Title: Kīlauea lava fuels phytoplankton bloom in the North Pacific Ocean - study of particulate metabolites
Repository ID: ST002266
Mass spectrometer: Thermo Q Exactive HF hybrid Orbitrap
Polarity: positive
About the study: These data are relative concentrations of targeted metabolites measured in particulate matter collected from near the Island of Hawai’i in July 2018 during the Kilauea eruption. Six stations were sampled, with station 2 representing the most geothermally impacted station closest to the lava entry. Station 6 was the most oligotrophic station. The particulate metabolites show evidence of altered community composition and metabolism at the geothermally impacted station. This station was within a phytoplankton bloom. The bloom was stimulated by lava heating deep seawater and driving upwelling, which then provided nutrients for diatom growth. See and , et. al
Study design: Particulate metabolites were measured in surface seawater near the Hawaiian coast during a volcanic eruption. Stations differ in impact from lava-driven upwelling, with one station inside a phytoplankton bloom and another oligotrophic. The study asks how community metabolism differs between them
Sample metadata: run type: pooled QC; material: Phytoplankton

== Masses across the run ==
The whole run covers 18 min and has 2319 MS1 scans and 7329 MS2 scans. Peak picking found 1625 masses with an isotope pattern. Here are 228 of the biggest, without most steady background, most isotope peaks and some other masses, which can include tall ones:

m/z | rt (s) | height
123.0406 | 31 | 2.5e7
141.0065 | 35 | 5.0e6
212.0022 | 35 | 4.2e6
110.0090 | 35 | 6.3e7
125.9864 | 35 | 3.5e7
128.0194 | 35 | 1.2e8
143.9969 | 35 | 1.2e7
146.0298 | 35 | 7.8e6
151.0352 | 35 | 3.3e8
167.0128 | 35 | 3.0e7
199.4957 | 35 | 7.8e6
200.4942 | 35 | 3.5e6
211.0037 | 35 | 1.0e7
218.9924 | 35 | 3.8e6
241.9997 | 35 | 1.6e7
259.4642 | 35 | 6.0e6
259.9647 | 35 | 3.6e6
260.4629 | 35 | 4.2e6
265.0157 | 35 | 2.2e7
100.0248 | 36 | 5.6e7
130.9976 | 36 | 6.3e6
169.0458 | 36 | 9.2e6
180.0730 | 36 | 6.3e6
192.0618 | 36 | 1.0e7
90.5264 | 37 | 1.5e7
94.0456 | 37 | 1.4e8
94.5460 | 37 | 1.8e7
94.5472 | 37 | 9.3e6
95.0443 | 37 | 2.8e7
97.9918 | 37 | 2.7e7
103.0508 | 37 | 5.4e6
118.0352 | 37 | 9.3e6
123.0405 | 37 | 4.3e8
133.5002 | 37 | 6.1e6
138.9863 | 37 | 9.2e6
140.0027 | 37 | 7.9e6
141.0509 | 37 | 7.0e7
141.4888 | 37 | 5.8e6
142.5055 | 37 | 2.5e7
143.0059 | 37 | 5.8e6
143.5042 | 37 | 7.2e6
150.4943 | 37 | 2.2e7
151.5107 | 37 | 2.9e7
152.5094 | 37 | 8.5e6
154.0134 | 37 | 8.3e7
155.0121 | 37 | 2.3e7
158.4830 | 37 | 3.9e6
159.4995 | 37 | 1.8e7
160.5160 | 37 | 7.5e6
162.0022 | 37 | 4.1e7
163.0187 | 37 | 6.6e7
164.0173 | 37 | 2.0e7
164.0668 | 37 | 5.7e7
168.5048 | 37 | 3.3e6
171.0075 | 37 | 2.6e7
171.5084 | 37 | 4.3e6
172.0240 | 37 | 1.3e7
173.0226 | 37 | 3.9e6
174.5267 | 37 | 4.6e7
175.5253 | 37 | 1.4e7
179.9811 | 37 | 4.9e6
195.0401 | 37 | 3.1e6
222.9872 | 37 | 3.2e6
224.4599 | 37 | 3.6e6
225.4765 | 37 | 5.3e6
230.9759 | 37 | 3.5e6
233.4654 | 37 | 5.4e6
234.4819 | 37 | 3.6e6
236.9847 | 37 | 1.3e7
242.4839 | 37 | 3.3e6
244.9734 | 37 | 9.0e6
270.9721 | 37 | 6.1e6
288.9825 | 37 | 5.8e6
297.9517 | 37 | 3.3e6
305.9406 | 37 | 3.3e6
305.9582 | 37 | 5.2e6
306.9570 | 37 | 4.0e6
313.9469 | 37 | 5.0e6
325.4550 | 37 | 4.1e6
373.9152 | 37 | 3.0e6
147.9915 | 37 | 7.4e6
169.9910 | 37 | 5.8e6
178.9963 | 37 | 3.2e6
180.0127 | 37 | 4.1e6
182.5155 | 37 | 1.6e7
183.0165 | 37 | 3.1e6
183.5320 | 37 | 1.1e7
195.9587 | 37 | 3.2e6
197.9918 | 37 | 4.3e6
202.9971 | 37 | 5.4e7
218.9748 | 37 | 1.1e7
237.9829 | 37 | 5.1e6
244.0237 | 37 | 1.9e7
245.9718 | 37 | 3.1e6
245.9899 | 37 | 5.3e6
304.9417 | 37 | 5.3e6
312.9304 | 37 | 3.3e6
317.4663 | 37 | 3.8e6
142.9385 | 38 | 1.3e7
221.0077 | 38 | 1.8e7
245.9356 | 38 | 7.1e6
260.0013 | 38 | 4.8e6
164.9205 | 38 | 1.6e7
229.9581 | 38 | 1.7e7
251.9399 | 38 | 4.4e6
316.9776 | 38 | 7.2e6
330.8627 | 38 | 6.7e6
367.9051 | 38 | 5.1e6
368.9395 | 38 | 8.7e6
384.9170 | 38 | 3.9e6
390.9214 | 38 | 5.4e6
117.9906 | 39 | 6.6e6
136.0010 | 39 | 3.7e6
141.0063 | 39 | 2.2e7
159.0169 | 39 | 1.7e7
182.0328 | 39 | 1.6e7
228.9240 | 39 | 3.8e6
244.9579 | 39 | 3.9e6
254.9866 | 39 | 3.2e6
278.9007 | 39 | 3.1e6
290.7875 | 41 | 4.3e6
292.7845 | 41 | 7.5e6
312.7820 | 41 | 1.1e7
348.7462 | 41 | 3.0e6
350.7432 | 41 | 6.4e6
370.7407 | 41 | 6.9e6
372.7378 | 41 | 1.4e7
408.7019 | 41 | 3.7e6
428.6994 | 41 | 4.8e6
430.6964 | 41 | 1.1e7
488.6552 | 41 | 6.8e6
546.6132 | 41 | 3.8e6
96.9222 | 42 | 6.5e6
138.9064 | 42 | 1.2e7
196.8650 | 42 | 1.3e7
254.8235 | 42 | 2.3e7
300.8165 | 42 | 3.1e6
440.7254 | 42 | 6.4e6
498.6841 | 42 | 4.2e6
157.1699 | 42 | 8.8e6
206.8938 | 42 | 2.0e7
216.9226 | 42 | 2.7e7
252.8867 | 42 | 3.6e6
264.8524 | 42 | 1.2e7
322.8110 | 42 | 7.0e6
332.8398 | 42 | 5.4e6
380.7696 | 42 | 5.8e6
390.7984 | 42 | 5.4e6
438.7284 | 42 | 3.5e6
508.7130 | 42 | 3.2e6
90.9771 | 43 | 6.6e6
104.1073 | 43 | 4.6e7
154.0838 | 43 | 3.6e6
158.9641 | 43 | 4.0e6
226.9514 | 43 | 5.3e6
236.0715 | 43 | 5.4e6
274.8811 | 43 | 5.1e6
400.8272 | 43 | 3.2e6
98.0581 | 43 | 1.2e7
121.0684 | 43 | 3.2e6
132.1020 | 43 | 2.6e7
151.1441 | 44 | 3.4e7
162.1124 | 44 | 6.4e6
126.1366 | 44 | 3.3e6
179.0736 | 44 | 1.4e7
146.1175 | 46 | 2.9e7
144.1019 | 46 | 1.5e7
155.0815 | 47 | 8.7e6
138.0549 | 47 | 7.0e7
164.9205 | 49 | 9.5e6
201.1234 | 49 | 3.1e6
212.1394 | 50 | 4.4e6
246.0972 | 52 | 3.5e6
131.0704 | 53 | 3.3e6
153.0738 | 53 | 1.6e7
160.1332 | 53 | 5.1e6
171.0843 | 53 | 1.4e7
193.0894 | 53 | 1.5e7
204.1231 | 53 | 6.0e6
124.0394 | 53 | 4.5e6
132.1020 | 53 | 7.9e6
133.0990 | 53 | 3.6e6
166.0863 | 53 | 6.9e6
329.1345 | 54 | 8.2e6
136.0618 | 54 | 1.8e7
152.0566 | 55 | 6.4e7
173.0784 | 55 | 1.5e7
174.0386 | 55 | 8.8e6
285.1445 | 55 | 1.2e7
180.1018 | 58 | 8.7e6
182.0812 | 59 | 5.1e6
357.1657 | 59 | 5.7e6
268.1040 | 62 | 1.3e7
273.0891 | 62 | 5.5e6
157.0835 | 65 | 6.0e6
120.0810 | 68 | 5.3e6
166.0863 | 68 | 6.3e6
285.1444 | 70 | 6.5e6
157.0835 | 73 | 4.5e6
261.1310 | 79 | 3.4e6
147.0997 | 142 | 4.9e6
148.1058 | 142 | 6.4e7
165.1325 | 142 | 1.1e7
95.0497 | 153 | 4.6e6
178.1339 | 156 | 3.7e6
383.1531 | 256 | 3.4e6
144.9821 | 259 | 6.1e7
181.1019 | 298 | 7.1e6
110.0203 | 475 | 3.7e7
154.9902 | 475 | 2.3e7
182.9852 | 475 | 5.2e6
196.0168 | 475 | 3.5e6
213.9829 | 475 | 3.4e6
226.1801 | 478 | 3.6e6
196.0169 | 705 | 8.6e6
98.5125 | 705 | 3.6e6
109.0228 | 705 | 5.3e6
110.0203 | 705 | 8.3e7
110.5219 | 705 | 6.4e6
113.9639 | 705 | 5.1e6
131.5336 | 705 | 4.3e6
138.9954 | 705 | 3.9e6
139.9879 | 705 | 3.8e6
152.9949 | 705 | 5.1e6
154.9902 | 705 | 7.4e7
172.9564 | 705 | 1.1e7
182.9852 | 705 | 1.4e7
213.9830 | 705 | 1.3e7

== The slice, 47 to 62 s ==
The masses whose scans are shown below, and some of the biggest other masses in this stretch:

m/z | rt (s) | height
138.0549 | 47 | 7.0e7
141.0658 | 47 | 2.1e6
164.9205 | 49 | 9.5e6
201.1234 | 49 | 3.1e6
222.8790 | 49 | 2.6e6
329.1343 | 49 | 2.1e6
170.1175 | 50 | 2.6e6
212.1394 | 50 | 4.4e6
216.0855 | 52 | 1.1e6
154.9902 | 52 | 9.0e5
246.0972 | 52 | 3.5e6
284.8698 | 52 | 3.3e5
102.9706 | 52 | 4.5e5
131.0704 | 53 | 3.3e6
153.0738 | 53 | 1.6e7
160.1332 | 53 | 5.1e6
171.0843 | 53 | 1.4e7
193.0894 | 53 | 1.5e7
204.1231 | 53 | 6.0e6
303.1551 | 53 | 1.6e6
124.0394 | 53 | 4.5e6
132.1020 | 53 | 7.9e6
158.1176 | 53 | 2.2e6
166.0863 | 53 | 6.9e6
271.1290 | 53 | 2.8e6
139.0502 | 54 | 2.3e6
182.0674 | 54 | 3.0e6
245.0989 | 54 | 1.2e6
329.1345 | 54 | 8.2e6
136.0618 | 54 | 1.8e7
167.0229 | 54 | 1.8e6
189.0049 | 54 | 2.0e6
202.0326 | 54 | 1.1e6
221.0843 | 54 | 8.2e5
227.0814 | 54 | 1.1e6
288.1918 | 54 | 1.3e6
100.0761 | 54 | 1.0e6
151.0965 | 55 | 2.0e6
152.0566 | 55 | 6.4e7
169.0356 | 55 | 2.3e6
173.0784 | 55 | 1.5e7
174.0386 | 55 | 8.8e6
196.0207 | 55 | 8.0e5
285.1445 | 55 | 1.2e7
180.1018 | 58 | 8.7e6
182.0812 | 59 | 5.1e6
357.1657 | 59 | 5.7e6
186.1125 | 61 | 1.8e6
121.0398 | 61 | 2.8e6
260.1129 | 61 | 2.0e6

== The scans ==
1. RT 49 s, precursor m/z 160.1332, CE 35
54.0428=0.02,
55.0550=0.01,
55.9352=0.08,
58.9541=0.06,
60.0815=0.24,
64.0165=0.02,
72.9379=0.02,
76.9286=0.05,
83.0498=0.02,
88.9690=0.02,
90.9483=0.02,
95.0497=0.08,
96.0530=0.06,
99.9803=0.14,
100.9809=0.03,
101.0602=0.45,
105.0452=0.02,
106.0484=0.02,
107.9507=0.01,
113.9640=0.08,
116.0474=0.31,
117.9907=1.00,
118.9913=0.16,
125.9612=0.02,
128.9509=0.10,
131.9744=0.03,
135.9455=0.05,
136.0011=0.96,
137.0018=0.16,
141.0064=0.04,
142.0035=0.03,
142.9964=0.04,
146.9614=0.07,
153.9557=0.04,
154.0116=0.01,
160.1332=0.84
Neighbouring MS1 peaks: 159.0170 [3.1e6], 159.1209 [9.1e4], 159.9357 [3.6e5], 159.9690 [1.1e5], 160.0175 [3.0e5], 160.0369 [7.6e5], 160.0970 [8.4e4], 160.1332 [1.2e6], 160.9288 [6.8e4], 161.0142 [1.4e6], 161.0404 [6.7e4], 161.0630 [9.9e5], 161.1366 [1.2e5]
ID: Best ion formula, uncertain: C8H18NO2+. Much of the strong signal is not assigned to this ion. The spectrum may be mixed.

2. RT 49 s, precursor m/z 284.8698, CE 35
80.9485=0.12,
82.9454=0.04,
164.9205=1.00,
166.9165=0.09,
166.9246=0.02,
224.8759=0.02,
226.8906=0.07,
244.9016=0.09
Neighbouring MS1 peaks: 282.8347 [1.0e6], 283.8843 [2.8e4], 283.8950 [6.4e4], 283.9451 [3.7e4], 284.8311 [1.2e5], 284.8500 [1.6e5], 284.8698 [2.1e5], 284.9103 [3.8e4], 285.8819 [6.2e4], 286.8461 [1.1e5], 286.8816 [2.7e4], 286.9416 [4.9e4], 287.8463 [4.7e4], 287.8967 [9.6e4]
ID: Likely inorganic or metal-containing ion. The spectrum may be mixed.

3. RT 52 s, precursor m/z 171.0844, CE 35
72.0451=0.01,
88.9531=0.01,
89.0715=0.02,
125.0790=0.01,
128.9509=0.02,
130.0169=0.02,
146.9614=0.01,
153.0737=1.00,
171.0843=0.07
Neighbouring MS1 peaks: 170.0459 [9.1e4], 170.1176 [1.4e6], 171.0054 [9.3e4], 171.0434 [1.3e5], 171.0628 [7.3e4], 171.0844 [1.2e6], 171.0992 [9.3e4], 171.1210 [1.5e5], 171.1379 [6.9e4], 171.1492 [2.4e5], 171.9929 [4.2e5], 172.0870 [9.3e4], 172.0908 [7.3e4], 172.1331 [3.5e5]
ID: Precursor loses H2O to 153.0737. Candidate ion formulas, none certain: C9H15OS+, score 0.55.

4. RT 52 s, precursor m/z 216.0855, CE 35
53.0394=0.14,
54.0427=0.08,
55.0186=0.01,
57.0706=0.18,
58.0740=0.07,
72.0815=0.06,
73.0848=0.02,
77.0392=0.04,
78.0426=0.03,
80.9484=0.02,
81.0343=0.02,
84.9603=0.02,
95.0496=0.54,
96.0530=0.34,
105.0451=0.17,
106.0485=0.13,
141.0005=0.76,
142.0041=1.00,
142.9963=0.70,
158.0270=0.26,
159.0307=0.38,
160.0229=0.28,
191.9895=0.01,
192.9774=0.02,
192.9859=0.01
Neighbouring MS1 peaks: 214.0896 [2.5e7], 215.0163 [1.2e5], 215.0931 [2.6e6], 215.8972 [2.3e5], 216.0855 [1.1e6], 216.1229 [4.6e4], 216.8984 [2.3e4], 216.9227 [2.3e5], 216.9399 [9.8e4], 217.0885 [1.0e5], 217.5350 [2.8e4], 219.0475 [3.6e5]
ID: Precursor loses C4H8 to 160.0229.

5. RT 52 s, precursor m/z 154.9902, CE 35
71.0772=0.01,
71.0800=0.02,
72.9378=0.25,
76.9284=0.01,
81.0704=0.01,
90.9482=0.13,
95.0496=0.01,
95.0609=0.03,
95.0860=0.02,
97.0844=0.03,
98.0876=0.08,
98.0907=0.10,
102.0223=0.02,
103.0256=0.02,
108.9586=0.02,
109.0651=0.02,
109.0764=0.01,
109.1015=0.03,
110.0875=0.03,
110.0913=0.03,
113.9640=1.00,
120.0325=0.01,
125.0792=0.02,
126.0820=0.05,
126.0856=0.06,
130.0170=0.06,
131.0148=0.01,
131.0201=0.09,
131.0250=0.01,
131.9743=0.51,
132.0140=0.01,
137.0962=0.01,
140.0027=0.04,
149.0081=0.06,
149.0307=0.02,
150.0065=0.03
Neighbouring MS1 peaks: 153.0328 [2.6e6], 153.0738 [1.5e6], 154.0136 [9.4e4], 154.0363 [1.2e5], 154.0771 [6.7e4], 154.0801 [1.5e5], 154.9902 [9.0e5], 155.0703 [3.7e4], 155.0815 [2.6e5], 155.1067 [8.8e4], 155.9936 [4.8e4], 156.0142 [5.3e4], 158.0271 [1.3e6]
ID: Likely inorganic or metal-containing ion.

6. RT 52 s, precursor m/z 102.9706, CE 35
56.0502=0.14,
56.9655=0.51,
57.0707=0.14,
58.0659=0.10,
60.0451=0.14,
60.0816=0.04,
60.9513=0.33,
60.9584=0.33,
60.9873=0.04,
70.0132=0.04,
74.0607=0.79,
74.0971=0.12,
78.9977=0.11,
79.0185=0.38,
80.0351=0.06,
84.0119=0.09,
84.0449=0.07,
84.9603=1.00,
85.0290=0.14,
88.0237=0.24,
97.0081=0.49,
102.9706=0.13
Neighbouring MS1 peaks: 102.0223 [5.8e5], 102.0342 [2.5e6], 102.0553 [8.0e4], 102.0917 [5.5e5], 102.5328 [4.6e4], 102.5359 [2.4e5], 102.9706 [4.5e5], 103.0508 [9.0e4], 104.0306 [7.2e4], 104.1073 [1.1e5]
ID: Precursor loses H2O to 84.9603, CH2O2 to 56.9655.

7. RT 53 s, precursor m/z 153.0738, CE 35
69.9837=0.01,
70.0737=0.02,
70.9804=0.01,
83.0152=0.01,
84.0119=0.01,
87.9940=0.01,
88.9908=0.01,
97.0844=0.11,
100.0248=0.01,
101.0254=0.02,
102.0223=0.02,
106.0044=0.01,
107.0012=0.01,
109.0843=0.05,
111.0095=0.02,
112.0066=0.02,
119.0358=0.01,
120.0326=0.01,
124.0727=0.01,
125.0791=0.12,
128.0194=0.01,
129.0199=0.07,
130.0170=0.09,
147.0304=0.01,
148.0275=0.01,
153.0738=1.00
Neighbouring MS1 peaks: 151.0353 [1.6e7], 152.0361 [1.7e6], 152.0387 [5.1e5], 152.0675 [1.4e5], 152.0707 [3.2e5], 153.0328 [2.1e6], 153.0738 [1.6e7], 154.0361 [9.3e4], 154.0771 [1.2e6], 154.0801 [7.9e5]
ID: Best ion formula, uncertain: C8H10NO2+. The selected precursor is its M+1 isotope peak.

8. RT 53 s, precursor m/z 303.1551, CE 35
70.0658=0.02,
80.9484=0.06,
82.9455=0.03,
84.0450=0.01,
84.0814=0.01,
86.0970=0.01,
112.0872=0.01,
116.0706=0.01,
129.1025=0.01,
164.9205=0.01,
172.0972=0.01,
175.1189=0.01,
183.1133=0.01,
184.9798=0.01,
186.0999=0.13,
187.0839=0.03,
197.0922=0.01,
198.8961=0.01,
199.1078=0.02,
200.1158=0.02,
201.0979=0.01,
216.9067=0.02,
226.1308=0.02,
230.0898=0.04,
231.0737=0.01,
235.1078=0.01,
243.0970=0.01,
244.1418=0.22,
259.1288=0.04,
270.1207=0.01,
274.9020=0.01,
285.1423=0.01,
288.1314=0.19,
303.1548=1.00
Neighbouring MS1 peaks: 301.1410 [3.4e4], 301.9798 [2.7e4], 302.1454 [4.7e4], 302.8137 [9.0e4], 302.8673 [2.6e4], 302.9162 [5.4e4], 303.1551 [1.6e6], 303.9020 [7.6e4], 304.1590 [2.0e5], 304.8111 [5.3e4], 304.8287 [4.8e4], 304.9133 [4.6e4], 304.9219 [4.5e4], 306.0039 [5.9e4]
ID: Tentatively COC1=C(NCC(C)O)CC(O)(CO)CC1=NCC(=O)O or a related isomer (C13H22N2O6, [M+H]+). Class: Carboxylic acids and derivatives.
Peak formulas, by exact mass:
303.1548 = C13H23N2O6+ (precursor)
288.1314 = C12H20N2O6+•
259.1288 = C11H19N2O5+
230.0898 = C9H14N2O5+•
199.1078 = C9H15N2O3+
197.0922 = C9H13N2O3+
129.1025 = C6H13N2O+
86.0970 = C5H12N+
70.0658 = C4H8N+

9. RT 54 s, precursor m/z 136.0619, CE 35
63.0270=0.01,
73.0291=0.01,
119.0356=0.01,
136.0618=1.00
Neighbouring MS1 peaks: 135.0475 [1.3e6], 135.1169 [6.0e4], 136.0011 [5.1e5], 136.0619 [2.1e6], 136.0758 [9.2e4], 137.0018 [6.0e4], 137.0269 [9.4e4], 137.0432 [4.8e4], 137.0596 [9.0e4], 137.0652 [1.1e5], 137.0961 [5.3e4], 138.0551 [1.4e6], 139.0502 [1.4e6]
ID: The ion is C5H6N5+. This scan alone may not settle the call.

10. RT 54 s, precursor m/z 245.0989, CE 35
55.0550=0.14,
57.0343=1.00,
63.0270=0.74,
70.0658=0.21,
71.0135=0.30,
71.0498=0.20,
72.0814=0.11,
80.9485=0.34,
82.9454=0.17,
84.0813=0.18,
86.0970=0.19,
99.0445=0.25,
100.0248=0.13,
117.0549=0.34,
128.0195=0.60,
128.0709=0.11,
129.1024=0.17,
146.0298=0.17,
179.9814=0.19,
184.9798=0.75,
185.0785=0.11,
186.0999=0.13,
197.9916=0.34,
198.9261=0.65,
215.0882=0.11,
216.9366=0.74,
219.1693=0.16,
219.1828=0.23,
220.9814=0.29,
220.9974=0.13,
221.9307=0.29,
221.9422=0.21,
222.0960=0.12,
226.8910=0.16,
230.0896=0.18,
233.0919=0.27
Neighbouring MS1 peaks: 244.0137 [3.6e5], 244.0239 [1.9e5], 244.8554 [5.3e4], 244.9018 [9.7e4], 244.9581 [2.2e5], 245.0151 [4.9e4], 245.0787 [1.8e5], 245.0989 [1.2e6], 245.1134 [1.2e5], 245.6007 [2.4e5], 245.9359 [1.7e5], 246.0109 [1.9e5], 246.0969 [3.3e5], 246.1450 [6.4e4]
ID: Precursor loses CH2O to 215.0882, C2H4O2 to 185.0785.

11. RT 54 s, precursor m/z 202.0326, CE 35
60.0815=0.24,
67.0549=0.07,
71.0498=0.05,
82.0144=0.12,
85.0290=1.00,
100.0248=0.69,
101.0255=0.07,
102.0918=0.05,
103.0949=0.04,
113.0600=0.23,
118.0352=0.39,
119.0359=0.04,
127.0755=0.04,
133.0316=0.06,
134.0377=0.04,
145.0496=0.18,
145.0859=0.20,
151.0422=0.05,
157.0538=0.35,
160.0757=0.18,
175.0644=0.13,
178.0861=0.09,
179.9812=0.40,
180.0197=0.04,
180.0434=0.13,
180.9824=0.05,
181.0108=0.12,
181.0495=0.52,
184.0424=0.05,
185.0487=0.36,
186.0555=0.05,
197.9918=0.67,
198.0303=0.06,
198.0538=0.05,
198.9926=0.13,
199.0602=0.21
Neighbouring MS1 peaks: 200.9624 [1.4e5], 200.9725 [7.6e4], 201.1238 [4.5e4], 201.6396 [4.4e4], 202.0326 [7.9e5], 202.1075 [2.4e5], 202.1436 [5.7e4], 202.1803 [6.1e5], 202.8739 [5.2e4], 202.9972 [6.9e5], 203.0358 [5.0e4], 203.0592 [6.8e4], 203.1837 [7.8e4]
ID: Not annotated. The spectrum may be mixed.

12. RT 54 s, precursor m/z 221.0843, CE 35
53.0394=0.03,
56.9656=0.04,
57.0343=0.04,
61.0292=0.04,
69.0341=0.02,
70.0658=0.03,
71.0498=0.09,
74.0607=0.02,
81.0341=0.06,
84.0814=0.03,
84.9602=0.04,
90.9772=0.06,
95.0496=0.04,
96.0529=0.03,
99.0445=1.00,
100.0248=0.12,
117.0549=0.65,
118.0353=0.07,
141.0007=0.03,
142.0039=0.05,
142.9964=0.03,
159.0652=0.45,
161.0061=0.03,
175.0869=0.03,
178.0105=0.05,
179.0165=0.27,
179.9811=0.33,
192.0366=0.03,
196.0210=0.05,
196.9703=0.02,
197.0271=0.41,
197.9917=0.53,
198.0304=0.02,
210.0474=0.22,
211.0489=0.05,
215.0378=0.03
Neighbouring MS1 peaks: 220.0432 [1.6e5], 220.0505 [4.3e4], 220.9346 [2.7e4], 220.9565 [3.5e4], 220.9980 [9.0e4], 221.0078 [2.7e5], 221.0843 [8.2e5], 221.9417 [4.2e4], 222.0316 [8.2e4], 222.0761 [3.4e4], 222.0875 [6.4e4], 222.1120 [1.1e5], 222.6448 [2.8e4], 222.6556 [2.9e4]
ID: Best ion formula, uncertain: C9H17O4S+. This spectrum alone may not be enough to confirm it.
Peak formulas, by exact mass:
159.0652 = C7H11O4+
117.0549 = C5H9O3+
99.0445 = C5H7O2+
95.0496 = C6H7O+
81.0341 = C5H5O+
71.0498 = C4H7O+
Structure candidates for C9H17O4S [M]+, most likely first:
CC(=O)OC(CC[S+](C)C)CC(=O)O (in silico), p=0.06
CC(=O)OCC(C[S+](C)C)OC(C)=O (in silico), p=0.03
COC(=O)CC(C[S+](C)C)OC(C)=O (in silico), p=0.03
other, p=0.88

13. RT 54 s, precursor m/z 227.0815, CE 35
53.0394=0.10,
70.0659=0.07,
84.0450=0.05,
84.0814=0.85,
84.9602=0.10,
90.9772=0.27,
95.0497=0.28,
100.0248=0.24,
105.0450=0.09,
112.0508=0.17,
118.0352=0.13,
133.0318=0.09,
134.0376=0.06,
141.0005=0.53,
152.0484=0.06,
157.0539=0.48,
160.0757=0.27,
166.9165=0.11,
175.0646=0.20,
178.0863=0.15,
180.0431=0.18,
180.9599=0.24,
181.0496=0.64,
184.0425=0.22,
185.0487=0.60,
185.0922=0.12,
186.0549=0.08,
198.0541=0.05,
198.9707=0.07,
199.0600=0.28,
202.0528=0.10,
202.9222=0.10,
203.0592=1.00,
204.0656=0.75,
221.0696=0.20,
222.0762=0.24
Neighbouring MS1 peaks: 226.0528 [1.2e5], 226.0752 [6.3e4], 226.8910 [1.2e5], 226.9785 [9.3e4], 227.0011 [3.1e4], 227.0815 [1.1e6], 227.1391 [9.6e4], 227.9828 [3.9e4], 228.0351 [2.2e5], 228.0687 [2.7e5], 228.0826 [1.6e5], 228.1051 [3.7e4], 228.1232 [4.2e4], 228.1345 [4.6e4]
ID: Unassigned.

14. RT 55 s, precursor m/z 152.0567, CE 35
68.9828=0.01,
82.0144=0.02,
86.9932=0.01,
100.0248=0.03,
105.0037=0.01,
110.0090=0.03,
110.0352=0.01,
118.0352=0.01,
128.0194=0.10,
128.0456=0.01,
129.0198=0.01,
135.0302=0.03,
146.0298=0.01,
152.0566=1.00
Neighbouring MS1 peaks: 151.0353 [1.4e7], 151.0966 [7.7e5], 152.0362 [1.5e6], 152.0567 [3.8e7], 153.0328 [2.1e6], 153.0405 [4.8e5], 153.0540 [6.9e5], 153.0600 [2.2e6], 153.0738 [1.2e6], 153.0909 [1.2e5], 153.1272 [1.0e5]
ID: The ion is C5H6N5O+. This scan alone may not settle the call.

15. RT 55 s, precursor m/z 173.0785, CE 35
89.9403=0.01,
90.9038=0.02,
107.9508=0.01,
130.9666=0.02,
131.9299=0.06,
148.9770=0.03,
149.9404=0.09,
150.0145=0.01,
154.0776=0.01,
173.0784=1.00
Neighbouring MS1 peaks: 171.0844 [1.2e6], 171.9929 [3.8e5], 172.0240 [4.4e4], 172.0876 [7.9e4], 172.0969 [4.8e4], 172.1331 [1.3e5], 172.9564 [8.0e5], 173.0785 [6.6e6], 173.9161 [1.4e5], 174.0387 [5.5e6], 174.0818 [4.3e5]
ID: Likely inorganic or metal-containing ion.

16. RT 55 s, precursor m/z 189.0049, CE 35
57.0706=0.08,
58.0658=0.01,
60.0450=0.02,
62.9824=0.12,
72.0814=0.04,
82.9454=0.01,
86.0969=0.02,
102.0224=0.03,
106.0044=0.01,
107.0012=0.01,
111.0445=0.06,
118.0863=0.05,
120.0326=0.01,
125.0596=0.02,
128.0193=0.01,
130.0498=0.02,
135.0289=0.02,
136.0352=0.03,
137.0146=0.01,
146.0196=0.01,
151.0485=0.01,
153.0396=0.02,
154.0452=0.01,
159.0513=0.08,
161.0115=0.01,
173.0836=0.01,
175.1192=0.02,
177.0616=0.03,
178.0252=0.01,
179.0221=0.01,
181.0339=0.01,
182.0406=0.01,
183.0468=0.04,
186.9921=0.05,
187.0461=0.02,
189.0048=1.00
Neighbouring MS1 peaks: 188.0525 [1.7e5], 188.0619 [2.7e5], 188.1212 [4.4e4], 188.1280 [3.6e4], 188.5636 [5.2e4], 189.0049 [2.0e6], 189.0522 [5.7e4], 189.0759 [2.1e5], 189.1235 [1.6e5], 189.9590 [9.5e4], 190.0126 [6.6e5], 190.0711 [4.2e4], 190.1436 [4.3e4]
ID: No confident match or formula.

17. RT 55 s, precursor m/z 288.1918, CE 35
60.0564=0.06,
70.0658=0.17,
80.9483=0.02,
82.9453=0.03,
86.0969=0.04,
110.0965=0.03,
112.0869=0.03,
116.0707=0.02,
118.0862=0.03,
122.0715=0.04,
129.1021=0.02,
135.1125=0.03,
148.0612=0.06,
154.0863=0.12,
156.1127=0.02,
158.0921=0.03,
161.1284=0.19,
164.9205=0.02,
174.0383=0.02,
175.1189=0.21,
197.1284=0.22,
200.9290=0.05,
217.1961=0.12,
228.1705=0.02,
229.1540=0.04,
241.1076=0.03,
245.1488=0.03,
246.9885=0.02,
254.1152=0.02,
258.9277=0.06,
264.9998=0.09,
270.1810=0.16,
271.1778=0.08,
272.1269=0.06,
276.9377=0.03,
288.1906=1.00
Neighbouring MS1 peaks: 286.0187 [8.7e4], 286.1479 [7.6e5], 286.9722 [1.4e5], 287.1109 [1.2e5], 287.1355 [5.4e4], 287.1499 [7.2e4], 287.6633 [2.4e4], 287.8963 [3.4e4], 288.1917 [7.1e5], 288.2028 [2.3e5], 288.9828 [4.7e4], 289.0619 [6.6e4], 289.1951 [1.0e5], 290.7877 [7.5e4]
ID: Precursor loses H2O to 270.1810, C2H4O2 to 228.1705, C3H9NO2 to 197.1284.

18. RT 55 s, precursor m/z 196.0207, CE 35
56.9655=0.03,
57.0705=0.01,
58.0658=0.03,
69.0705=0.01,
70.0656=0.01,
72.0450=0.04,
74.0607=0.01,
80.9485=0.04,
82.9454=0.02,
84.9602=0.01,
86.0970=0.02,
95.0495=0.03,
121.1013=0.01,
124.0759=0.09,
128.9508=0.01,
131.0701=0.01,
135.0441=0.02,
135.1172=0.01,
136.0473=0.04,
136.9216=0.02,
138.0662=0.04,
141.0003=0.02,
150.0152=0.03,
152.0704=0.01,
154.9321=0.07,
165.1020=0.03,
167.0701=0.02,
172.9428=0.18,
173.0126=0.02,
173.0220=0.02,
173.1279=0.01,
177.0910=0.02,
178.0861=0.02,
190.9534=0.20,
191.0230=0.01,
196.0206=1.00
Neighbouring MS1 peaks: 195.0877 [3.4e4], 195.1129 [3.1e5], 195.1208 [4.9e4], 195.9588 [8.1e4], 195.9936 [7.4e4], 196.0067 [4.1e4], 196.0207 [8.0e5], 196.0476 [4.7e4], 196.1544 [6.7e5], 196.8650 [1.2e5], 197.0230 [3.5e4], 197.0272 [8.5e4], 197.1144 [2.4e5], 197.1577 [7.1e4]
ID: Elutes with scan 14, and together they fit one molecule, C5H5N5O, as [M+H]+ there and [M+2Na-H]+ here. Going by this scan only: No confident match or formula. The spectrum may be mixed.

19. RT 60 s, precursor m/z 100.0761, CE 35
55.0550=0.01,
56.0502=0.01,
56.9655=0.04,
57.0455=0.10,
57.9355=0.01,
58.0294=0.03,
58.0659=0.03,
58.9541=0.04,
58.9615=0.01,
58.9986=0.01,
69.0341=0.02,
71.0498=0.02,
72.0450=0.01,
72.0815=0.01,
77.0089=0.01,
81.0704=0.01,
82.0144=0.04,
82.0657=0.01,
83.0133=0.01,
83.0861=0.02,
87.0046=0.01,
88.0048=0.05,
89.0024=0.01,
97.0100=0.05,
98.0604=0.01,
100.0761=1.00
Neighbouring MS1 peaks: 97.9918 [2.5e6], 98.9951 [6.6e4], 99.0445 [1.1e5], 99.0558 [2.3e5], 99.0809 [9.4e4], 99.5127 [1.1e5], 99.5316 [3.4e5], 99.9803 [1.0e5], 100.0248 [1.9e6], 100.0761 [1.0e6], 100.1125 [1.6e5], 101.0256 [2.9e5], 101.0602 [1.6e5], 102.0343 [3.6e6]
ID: The ion is C5H10NO+. Possibly formed in the source. The spectrum may be mixed.

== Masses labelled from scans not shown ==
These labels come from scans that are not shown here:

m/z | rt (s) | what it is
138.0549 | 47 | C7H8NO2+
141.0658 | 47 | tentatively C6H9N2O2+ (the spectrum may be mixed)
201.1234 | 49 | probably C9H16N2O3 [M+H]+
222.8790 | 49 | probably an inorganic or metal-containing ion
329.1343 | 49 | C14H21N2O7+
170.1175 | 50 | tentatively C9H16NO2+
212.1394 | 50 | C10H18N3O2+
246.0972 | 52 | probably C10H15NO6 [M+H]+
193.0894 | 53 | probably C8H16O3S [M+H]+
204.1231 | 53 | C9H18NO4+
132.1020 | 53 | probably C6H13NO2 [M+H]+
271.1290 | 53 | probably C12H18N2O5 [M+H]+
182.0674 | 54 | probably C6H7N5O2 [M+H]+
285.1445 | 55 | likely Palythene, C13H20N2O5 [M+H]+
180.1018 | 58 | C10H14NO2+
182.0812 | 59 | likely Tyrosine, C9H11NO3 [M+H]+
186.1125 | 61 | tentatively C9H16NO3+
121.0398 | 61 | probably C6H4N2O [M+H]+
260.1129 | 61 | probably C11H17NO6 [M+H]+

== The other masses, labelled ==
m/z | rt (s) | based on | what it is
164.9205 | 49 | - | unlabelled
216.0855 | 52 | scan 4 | unlabelled
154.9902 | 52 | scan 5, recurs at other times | probably an inorganic or metal-containing ion (perhaps background, or a peak's tail)
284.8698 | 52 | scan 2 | probably an inorganic or metal-containing ion
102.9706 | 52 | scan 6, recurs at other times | unlabelled (perhaps background, or a peak's tail)
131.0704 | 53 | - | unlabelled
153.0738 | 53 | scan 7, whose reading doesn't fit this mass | unlabelled
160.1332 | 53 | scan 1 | tentatively C8H18NO2+ (the spectrum may be mixed)
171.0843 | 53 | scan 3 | unlabelled
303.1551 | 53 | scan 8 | tentatively COC1=C(NCC(C)O)CC(O)(CO)CC1=NCC(=O)O or an isomer, C13H22N2O6 [M+H]+
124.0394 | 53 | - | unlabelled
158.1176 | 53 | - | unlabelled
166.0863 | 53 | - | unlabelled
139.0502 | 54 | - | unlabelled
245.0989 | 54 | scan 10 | unlabelled
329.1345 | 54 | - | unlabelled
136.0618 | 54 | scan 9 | probably C5H6N5+
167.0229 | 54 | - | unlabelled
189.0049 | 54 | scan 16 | unlabelled
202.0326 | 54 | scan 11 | unlabelled
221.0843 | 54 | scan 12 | tentatively C9H17O4S+
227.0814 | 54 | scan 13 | unlabelled
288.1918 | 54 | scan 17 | unlabelled
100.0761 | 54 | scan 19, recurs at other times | probably C5H10NO+ (the spectrum may be mixed) (perhaps background, or a peak's tail)
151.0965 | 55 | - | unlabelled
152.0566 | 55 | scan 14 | probably C5H6N5O+, which with 174.0386 and 196.0207 fits [M+H]+ of C5H5N5O
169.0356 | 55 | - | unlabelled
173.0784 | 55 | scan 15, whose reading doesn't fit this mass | unlabelled
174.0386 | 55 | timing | probably [M+Na]+ of the molecule that gives 152.0566 (C5H5N5O)
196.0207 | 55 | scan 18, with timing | probably [M+2Na-H]+ of the molecule that gives 152.0566 (C5H5N5O)
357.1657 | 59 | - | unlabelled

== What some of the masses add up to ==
- At 55 s, 3 masses probably come from one molecule, C5H5N5O: 152.0566 [M+H]+, 174.0386 [M+Na]+ and 196.0207 [M+2Na-H]+.